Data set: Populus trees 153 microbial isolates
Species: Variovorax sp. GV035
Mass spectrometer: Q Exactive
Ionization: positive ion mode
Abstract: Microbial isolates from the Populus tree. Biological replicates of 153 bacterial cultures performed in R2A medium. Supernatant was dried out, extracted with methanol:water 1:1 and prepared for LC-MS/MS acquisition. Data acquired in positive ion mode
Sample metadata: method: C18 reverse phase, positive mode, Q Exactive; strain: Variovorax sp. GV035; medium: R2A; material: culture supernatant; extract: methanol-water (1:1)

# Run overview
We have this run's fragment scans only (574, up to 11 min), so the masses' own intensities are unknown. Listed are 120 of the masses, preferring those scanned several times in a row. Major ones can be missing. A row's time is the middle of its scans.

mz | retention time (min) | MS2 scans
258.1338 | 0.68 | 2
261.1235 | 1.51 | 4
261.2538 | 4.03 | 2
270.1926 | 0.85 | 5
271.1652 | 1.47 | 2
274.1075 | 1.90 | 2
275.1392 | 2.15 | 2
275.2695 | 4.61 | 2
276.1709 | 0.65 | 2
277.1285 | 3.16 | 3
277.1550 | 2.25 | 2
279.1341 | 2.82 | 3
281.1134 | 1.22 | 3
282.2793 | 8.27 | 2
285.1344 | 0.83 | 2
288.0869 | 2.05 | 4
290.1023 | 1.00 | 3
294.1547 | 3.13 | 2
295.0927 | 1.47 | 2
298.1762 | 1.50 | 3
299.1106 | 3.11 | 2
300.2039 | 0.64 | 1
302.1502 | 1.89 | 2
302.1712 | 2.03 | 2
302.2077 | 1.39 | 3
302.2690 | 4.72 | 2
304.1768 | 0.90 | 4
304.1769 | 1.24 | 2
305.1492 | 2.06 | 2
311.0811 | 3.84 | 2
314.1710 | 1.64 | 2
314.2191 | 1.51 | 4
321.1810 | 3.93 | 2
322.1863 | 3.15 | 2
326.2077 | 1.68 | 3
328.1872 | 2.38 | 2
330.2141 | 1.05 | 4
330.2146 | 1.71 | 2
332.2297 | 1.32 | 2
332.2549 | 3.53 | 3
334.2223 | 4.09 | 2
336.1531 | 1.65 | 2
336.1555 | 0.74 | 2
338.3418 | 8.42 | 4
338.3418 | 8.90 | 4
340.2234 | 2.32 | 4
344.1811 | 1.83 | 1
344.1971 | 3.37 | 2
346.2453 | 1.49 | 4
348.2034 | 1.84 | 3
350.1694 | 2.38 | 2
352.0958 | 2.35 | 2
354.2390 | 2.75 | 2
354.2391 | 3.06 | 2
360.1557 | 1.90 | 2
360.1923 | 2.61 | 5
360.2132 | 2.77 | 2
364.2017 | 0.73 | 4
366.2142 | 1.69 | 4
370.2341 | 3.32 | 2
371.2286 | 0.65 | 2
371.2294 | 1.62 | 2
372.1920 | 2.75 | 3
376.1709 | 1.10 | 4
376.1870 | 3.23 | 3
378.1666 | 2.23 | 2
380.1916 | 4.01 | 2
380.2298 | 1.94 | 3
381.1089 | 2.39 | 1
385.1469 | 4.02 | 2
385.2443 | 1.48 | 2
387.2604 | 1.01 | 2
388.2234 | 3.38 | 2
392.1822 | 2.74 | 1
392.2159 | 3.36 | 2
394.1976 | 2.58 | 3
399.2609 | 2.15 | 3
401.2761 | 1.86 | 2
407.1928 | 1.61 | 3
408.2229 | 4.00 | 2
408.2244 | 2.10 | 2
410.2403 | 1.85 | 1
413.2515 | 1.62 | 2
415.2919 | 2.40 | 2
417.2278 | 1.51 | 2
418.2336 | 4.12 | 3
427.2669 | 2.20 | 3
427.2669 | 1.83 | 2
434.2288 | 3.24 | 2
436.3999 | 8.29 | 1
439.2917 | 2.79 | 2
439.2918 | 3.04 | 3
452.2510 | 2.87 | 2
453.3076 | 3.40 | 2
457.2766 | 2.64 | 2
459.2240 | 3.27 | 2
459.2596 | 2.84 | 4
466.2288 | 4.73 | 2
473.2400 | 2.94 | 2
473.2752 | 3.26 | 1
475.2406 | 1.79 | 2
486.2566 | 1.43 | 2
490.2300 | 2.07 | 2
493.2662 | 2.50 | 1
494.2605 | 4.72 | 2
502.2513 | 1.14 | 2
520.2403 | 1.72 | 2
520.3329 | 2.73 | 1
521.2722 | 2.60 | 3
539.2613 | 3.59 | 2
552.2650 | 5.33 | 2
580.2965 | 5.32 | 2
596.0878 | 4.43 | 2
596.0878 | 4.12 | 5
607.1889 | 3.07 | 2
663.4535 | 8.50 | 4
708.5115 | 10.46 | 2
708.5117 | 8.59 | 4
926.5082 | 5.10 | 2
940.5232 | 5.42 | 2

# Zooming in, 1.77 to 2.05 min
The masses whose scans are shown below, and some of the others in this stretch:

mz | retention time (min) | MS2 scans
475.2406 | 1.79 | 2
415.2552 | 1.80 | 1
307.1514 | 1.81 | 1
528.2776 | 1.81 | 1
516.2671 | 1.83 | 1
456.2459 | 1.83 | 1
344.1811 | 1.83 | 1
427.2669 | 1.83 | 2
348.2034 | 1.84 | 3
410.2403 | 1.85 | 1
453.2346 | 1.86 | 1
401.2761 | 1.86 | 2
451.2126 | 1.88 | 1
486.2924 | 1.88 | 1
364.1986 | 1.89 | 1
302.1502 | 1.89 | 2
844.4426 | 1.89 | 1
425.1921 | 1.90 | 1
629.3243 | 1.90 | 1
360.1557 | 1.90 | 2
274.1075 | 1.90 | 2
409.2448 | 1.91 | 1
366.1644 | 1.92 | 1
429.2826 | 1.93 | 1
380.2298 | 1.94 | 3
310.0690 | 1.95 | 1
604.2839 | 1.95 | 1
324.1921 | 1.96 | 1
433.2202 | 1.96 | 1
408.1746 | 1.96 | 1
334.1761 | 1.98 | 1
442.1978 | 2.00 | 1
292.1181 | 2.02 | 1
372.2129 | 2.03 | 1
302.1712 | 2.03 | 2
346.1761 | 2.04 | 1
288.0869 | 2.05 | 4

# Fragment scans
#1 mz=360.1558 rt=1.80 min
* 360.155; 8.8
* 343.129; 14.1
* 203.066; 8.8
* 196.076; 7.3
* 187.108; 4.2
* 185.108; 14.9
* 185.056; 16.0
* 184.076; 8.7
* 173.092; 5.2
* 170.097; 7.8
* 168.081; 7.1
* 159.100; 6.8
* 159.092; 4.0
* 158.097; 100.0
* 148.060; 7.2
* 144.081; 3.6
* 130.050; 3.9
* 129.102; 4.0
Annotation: Ion C18H22N3O5+, likely [M+H]+ of C18H21N3O5; structure open.
Peak formulas, by exact mass: 360.155 C18H22N3O5+ precursor | 343.129 C18H19N2O5+ (NH3 lost) | 203.066 C7H11N2O5+ | 196.076 C13H10NO+ | 187.108 C8H15N2O3+ | 185.108 C12H13N2+ | 185.056 C7H9N2O4+ | 184.076 C12H10NO+ | 173.092 C7H13N2O3+ | 170.097 C12H12N+ | 168.081 C12H10N+ | 158.097 C11H12N+ | 148.060 C5H10NO4+
Chance of each structure for C18H21N3O5 [M+H]+: CC1NC(C(=O)NC(CCC(=O)O)C(=O)O)Cc2c1[nH]c1ccccc21 (in silico) (0.14) | something else (0.86)

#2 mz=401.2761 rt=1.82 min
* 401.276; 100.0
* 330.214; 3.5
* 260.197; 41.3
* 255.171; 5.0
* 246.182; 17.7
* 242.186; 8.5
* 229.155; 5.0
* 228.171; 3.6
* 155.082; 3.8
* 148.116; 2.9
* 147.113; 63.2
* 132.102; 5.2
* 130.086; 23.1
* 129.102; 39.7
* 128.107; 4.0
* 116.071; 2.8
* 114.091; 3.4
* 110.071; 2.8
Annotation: Ion C19H37N4O5+, likely [M+H]+ of C19H36N4O5; structure open.
Peak formulas, by exact mass: 401.276 C19H37N4O5+ precursor | 260.197 C12H26N3O3+ | 255.171 C13H23N2O3+ | 246.182 C11H24N3O3+ | 242.186 C12H24N3O2+ | 229.155 C11H21N2O3+ | 228.171 C11H22N3O2+ | 155.082 C7H11N2O2+ | 147.113 C6H15N2O2+ | 132.102 C6H14NO2+ | 130.086 C6H12NO2+ | 128.107 C7H14NO+ | 116.071 C5H10NO2+ | 114.091 C6H12NO+ | 110.071 C5H8N3+

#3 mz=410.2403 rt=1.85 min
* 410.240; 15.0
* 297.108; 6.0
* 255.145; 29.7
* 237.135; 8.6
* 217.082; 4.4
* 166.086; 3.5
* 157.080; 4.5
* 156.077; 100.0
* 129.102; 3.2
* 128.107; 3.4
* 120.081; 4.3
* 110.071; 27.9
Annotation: Ion C19H32N5O5+, likely [M+H]+ of C19H31N5O5; structure open. Likely class: Polypeptides.
Peak formulas, by exact mass: 410.240 C19H32N5O5+ precursor | 255.145 C11H19N4O3+ | 237.135 C11H17N4O2+ | 217.082 C8H13N2O5+ | 156.077 C6H10N3O2+ | 110.071 C5H8N3+

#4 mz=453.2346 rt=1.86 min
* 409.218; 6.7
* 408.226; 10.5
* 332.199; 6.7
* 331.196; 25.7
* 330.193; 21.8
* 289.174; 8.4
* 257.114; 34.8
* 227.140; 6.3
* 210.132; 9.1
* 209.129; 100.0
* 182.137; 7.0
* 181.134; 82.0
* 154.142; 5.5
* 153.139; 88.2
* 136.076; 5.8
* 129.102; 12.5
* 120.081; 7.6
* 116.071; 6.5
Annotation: Ion C21H33N4O7+, likely [M+H]+ of C21H32N4O7; structure open.
Peak formulas, by exact mass: 330.193 C19H26N2O3+• | 257.114 C11H17N2O5+ | 227.140 C11H19N2O3+ | 209.129 C11H17N2O2+ | 181.134 C10H17N2O+ | 153.139 C9H17N2+ | 136.076 C8H10NO+ | 116.071 C5H10NO2+

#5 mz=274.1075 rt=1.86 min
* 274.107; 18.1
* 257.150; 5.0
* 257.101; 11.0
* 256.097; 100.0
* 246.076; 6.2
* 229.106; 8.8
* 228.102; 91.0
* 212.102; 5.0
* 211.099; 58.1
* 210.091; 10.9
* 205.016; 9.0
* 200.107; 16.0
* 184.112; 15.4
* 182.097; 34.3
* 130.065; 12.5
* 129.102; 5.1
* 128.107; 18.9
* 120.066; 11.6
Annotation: Ion C15H16NO4+, likely [M+H]+ of C15H15NO4; structure open.
Peak formulas, by exact mass: 274.107 C15H16NO4+ precursor | 256.097 C15H14NO3+ (H2O lost) | 246.076 C13H12NO4+ (C2H4 lost) | 228.102 C14H14NO2+ (CH2O2 lost) | 211.099 C14H13NO+• | 210.091 C14H12NO+ (CH2O2 + H2O lost) | 200.107 C13H14NO+ (C2H2O3 lost) | 184.112 C13H14N+ (C2H2O4 lost) | 182.097 C13H12N+ (C2H4O4 lost) | 130.065 C9H8N+

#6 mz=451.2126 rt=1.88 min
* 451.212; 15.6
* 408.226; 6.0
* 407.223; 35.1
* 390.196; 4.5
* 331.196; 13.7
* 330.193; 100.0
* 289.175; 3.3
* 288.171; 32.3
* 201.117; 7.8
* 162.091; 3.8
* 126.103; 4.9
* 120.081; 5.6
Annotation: Precursor loses CO2 to 407.223.

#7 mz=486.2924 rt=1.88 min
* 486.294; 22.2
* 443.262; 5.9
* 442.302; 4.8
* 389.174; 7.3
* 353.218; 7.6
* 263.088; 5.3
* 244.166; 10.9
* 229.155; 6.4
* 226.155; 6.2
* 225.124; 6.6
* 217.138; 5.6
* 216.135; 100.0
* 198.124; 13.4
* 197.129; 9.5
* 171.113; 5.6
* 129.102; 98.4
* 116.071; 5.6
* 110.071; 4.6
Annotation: Tentative composition C22H40N5O7+.
Peak formulas, by exact mass: 486.294 C22H40N5O7+ precursor | 442.302 C21H40N5O5+ (CO2 lost) | 353.218 C17H29N4O4+ | 263.088 C9H15N2O7+ | 244.166 C11H22N3O3+ | 229.155 C11H21N2O3+ | 226.155 C11H20N3O2+ | 225.124 C11H17N2O3+ | 216.135 C9H18N3O3+ | 198.124 C9H16N3O2+ | 197.129 C10H17N2O2+ | 171.113 C8H15N2O2+ | 116.071 C5H10NO2+ | 110.071 C5H8N3+

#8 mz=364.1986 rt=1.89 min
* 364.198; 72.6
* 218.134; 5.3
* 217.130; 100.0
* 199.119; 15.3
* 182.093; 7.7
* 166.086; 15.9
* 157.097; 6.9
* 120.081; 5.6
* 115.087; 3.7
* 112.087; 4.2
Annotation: Tentatively CC(=O)NC(CCCN=C(N)N)C(=O)NC(Cc1ccccc1)C(=O)O or a related isomer (C17H25N5O4, [M+H]+). Likely class: Polypeptides.
Peak formulas, by exact mass: 364.198 C17H26N5O4+ precursor | 217.130 C8H17N4O3+ | 199.119 C8H15N4O2+ | 182.093 C8H12N3O2+ | 166.086 C9H12NO2+ | 157.097 C7H13N2O2+ | 112.087 C5H10N3+
Chance of each structure for C17H25N5O4 [M+H]+: CC(=O)NC(CCCN=C(N)N)C(=O)NC(Cc1ccccc1)C(=O)O (0.41) | something else (0.59)

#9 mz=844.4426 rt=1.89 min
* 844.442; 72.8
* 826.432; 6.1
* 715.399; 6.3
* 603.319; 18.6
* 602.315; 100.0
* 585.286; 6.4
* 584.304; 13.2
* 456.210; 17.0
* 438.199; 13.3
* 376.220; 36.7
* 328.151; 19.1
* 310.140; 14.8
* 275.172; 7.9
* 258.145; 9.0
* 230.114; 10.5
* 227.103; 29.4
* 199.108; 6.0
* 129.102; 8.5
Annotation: Tentative composition C36H62N9O14+.
Peak formulas, by exact mass: 844.442 C36H62N9O14+ precursor | 826.432 C36H60N9O13+ (H2O lost) | 715.399 C31H55N8O11+ | 258.145 C11H20N3O4+ | 230.114 C9H16N3O4+ | 227.103 C10H15N2O4+ | 199.108 C9H15N2O3+

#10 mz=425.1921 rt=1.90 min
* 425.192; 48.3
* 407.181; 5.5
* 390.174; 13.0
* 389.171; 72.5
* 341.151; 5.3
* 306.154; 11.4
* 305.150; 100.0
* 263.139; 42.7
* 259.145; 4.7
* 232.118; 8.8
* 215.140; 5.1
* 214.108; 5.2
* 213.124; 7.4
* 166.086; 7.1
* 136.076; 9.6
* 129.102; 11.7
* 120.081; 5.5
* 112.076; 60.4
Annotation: Ion C20H29N2O8+, likely [M+H]+ of C20H28N2O8; structure open. Likely class: Carboxylic acids and derivatives.
Peak formulas, by exact mass: 425.192 C20H29N2O8+ precursor | 407.181 C20H27N2O7+ (H2O lost) | 389.171 C20H25N2O6+ (2 H2O lost) | 341.151 C19H21N2O4+ | 305.150 C16H21N2O4+ | 263.139 C14H19N2O3+ | 259.145 C15H19N2O2+ | 232.118 C10H18NO5+ | 215.140 C10H19N2O3+ | 214.108 C10H16NO4+ | 213.124 C10H17N2O3+ | 166.086 C9H12NO2+ | 136.076 C8H10NO+ | 112.076 C6H10NO+

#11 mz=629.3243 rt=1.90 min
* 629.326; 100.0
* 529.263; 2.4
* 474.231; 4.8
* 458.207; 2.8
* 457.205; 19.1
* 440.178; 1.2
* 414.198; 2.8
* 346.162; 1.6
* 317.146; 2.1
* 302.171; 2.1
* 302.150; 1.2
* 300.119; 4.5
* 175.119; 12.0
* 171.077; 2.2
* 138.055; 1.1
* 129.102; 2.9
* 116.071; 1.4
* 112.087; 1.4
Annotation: Low-mass fragments fit 171.077 C7H11N2O3+, 138.055 C7H8NO2+, 116.071 C5H10NO2+, 112.087 C5H10N3+.

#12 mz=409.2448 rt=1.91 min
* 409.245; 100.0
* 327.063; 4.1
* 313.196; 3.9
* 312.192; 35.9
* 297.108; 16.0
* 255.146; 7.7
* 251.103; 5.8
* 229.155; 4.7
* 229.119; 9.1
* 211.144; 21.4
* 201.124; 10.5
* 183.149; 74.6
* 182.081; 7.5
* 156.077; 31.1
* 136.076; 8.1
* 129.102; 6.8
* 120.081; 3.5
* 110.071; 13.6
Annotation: Ion C20H33N4O5+, likely [M+H]+ of C20H32N4O5; structure open.
Peak formulas, by exact mass: 409.245 C20H33N4O5+ precursor | 312.192 C15H26N3O4+ (C5H7NO lost) | 255.146 C11H19N4O3+ | 251.103 C12H15N2O4+ | 229.155 C11H21N2O3+ | 229.119 C10H17N2O4+ | 211.144 C11H19N2O2+ | 201.124 C9H17N2O3+ | 183.149 C10H19N2O+ | 182.081 C9H12NO3+ | 156.077 C6H10N3O2+ | 136.076 C8H10NO+ | 110.071 C5H8N3+

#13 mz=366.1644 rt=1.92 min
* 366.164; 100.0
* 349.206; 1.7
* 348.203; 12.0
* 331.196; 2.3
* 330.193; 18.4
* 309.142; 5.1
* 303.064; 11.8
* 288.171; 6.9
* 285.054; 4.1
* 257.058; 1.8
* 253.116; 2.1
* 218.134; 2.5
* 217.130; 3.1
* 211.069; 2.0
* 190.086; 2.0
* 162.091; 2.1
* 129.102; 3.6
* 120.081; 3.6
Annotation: No annotation.

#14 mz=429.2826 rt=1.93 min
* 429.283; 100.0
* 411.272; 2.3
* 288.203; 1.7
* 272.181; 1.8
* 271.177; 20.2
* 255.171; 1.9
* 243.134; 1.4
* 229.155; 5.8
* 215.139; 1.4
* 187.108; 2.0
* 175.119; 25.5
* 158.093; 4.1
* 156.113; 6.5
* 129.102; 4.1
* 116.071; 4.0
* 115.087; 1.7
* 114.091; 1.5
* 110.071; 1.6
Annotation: Ion C19H37N6O5+, likely [M+H]+ of C19H36N6O5; structure open.
Peak formulas, by exact mass: 429.283 C19H37N6O5+ precursor | 411.272 C19H35N6O4+ (H2O lost) | 288.203 C12H26N5O3+ | 271.177 C12H23N4O3+ | 255.171 C13H23N2O3+ | 243.134 C11H19N2O4+ | 229.155 C11H21N2O3+ | 215.139 C10H19N2O3+ | 187.108 C8H15N2O3+ | 175.119 C6H15N4O2+ | 158.093 C6H12N3O2+ | 156.113 C7H14N3O+ | 116.071 C5H10NO2+ | 115.087 C5H11N2O+ | 114.091 C6H12NO+ | 110.071 C5H8N3+

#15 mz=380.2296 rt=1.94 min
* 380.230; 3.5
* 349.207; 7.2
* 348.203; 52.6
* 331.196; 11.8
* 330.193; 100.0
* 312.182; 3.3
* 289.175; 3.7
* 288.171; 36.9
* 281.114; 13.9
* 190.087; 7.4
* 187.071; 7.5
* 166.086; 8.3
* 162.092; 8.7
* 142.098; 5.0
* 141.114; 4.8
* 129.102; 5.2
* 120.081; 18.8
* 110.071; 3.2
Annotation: Precursor loses CH4O to 348.203. Low-mass fragments fit 142.098 C6H12N3O+. Ranked ion formulas (unconfirmed): C18H30N5O4+ 0.28.

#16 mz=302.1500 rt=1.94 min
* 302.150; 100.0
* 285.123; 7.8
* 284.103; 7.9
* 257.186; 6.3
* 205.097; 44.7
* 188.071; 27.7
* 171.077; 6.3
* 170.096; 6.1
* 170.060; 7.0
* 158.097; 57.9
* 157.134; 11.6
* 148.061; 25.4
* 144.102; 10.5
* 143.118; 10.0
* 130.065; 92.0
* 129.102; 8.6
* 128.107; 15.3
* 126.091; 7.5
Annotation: Ion C16H20N3O3+, likely [M+H]+ of C16H19N3O3; structure open.
Peak formulas, by exact mass: 302.150 C16H20N3O3+ precursor | 285.123 C16H17N2O3+ (NH3 lost) | 205.097 C11H13N2O2+ (C5H7NO lost) | 188.071 C11H10NO2+ | 171.077 C7H11N2O3+ | 170.096 C12H12N+ | 170.060 C11H8NO+ | 158.097 C11H12N+ | 144.102 C7H14NO2+ | 143.118 C7H15N2O+ | 130.065 C9H8N+ | 128.107 C7H14NO+ | 126.091 C7H12NO+
Chance of each structure for C16H19N3O3 [M+H]+: prolyltryptophan, O=C(O)C(Cc1c[nH]c2ccccc12)NC(=O)C1CCCN1 (0.11) | something else (0.89)

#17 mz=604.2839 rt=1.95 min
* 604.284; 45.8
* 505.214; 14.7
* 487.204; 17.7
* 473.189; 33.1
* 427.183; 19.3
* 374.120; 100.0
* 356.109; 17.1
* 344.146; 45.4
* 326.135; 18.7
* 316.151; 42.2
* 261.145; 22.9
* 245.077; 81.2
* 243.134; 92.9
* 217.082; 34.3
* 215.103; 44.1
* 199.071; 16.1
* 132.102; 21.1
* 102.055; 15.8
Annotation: Ion C25H42N5O12+, likely [M+H]+ of C25H41N5O12; structure open. Likely class: Carboxylic acids and derivatives.
Peak formulas, by exact mass: 604.284 C25H42N5O12+ precursor | 505.214 C20H33N4O11+ (C5H9NO lost) | 487.204 C20H31N4O10+ | 473.189 C19H29N4O10+ | 374.120 C14H20N3O9+ | 356.109 C14H18N3O8+ | 344.146 C14H22N3O7+ | 326.135 C14H20N3O6+ | 316.151 C13H22N3O6+ | 261.145 C11H21N2O5+ | 245.077 C9H13N2O6+ | 243.134 C11H19N2O4+ | 217.082 C8H13N2O5+ | 215.103 C9H15N2O4+ | 199.071 C8H11N2O4+ | 132.102 C6H14NO2+ | 102.055 C4H8NO2+

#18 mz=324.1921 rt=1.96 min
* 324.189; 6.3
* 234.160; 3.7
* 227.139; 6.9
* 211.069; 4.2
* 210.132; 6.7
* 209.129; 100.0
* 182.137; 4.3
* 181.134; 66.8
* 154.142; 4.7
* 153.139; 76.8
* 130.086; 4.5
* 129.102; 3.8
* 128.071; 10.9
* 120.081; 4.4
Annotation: Ion C16H26N3O4+, likely [M+H]+ of C16H25N3O4; structure open. Likely class: Carboxylic acids and derivatives.
Peak formulas, by exact mass: 324.189 C16H26N3O4+ precursor | 227.139 C11H19N2O3+ (C5H7NO lost) | 209.129 C11H17N2O2+ | 181.134 C10H17N2O+ | 153.139 C9H17N2+ | 130.086 C6H12NO2+ | 128.071 C6H10NO2+

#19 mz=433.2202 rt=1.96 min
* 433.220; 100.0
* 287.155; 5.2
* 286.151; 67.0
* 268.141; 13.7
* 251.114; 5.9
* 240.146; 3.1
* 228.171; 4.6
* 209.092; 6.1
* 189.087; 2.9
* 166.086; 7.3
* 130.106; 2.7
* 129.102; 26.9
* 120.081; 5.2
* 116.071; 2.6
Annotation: Ion C20H29N6O5+, likely [M+H]+ of C20H28N6O5; structure open.
Peak formulas, by exact mass: 433.220 C20H29N6O5+ precursor | 286.151 C11H20N5O4+ | 268.141 C11H18N5O3+ | 251.114 C11H15N4O3+ | 240.146 C10H18N5O2+ | 228.171 C11H22N3O2+ | 209.092 C10H13N2O3+ | 189.087 C7H13N2O4+ | 166.086 C9H12NO2+

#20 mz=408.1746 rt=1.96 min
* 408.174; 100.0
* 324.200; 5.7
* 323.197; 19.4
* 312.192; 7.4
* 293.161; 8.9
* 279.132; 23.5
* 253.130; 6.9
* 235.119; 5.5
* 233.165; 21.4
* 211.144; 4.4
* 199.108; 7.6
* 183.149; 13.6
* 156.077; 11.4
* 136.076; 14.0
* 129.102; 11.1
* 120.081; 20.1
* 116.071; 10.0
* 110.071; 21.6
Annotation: Tentative composition C17H27N3NaO7+. Another ion of the same compound would help confirm this.
Peak formulas, by exact mass: 408.174 C17H27N3NaO7+ precursor | 312.192 C15H26N3O4+ (C2HNaO3 lost) | 293.161 C16H23NO4+• | 279.132 C12H20N2NaO4+ | 235.119 C10H19O6+ | 233.165 C14H21N2O+ | 211.144 C11H19N2O2+ | 199.108 C9H15N2O3+ | 183.149 C10H19N2O+ | 156.077 C6H10N3O2+ | 136.076 C8H10NO+ | 116.071 C5H10NO2+ | 110.071 C5H8N3+

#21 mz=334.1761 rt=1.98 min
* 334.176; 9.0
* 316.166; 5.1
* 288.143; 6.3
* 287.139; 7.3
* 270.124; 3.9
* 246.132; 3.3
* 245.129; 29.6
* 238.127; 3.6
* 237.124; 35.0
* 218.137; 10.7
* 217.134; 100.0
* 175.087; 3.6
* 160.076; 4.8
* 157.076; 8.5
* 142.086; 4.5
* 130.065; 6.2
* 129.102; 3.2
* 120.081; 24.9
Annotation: Tentatively Pro-Phe-Ala, CC(NC(=O)C(Cc1ccccc1)NC(=O)C1CCCN1)C(=O)O or a related isomer (C17H23N3O4, [M+H]+). Likely class: Polypeptides.
Peak formulas, by exact mass: 334.176 C17H24N3O4+ precursor | 316.166 C17H22N3O3+ (H2O lost) | 287.139 C16H19N2O3+ (CH5NO lost) | 245.129 C14H17N2O2+ (C3H7NO2 lost) | 237.124 C12H17N2O3+ (C5H7NO lost) | 217.134 C13H17N2O+ | 160.076 C10H10NO+ | 157.076 C10H9N2+ | 142.086 C7H12NO2+ | 130.065 C9H8N+
Chance of each structure for C17H23N3O4 [M+H]+: Pro-Phe-Ala, CC(NC(=O)C(Cc1ccccc1)NC(=O)C1CCCN1)C(=O)O (0.37) | something else (0.63)

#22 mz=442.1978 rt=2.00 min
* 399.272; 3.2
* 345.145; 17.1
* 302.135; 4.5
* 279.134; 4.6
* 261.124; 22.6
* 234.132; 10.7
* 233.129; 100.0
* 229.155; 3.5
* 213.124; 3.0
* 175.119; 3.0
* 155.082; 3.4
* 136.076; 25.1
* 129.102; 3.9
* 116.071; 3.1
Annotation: Tentatively Pro-Tyr-Tyr, O=C(O)C(Cc1ccc(O)cc1)NC(=O)C(Cc1ccc(O)cc1)NC(=O)C1CCCN1 or a related isomer (C23H27N3O6, [M+H]+). Likely class: Polypeptides.
Peak formulas, by exact mass: 345.145 C18H21N2O5+ (C5H7NO lost) | 302.135 C12H20N3O6+ | 279.134 C14H19N2O4+ | 261.124 C14H17N2O3+ | 233.129 C13H17N2O2+ | 136.076 C8H10NO+
Chance of each structure for C23H27N3O6 [M+H]+: Pro-Tyr-Tyr, O=C(O)C(Cc1ccc(O)cc1)NC(=O)C(Cc1ccc(O)cc1)NC(=O)C1CCCN1 (0.38) | something else (0.62)

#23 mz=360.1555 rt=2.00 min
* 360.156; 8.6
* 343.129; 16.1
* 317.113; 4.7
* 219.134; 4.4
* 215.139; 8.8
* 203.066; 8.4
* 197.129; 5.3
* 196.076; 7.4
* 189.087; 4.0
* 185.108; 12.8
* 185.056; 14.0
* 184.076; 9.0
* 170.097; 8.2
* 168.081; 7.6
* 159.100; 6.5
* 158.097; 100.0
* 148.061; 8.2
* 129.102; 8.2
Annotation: Ion C18H22N3O5+, likely [M+H]+ of C18H21N3O5; structure open.
Peak formulas, by exact mass: 360.156 C18H22N3O5+ precursor | 343.129 C18H19N2O5+ (NH3 lost) | 317.113 C16H17N2O5+ (C2H5N lost) | 203.066 C7H11N2O5+ | 197.129 C10H17N2O2+ | 196.076 C13H10NO+ | 189.087 C7H13N2O4+ | 185.108 C12H13N2+ | 185.056 C7H9N2O4+ | 184.076 C12H10NO+ | 170.097 C12H12N+ | 168.081 C12H10N+ | 158.097 C11H12N+ | 148.061 C5H10NO4+
Chance of each structure for C18H21N3O5 [M+H]+: CC1NC(C(=O)NC(CCC(=O)O)C(=O)O)Cc2c1[nH]c1ccccc21 (in silico) (0.14) | something else (0.86)

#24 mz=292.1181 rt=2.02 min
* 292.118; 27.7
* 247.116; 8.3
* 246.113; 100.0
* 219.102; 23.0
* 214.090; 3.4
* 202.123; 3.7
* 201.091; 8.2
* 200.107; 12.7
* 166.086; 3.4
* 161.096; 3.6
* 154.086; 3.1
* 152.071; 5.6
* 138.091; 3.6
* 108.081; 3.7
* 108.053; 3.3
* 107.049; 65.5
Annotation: Ion C15H18NO5+, likely [M+H]+ of C15H17NO5; structure open.
Peak formulas, by exact mass: 292.118 C15H18NO5+ precursor | 246.113 C14H16NO3+ (CH2O2 lost) | 219.102 C13H15O3+ (C2H3NO2 lost) | 201.091 C13H13O2+ (C2H5NO3 lost) | 200.107 C13H14NO+ (C2H4O4 lost) | 152.071 C8H10NO2+ | 107.049 C7H7O+

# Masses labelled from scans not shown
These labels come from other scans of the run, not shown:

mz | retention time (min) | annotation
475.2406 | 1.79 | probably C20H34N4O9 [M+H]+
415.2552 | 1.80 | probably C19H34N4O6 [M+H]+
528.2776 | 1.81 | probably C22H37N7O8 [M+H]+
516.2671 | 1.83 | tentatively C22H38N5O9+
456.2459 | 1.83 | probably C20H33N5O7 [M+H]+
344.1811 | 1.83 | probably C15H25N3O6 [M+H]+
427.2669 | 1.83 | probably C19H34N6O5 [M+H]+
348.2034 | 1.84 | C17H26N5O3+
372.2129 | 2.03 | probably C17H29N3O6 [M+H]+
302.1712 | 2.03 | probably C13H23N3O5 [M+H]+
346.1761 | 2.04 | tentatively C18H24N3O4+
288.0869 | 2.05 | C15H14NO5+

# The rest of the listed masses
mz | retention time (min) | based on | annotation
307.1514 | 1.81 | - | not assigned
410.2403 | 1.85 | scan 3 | probably C19H31N5O5 [M+H]+
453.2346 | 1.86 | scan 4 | probably C21H32N4O7 [M+H]+
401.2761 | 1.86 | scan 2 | probably C19H36N4O5 [M+H]+
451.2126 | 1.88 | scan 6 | not assigned
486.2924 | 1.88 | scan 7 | tentatively C22H40N5O7+
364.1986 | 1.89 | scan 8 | tentatively CC(=O)NC(CCCN=C(N)N)C(=O)NC(Cc1ccccc1)C(=O)O or an isomer, C17H25N5O4 [M+H]+
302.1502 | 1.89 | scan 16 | probably C16H19N3O3 [M+H]+
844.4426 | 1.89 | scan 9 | tentatively C36H62N9O14+
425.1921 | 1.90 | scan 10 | probably C20H28N2O8 [M+H]+
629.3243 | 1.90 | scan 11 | not assigned
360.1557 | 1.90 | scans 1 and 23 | probably C18H21N3O5 [M+H]+
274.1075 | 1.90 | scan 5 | probably C15H15NO4 [M+H]+
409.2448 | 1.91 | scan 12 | probably C20H32N4O5 [M+H]+
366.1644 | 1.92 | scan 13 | not assigned
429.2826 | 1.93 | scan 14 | probably C19H36N6O5 [M+H]+
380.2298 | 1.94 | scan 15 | not assigned
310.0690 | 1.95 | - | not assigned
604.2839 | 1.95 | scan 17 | probably C25H41N5O12 [M+H]+
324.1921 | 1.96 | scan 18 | probably C16H25N3O4 [M+H]+
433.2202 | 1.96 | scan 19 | probably C20H28N6O5 [M+H]+
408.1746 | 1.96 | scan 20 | tentatively C17H27N3NaO7+
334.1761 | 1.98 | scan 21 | tentatively Pro-Phe-Ala or an isomer, C17H23N3O4 [M+H]+
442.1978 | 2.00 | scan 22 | tentatively Pro-Tyr-Tyr or an isomer, C23H27N3O6 [M+H]+
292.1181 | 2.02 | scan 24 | probably C15H17NO5 [M+H]+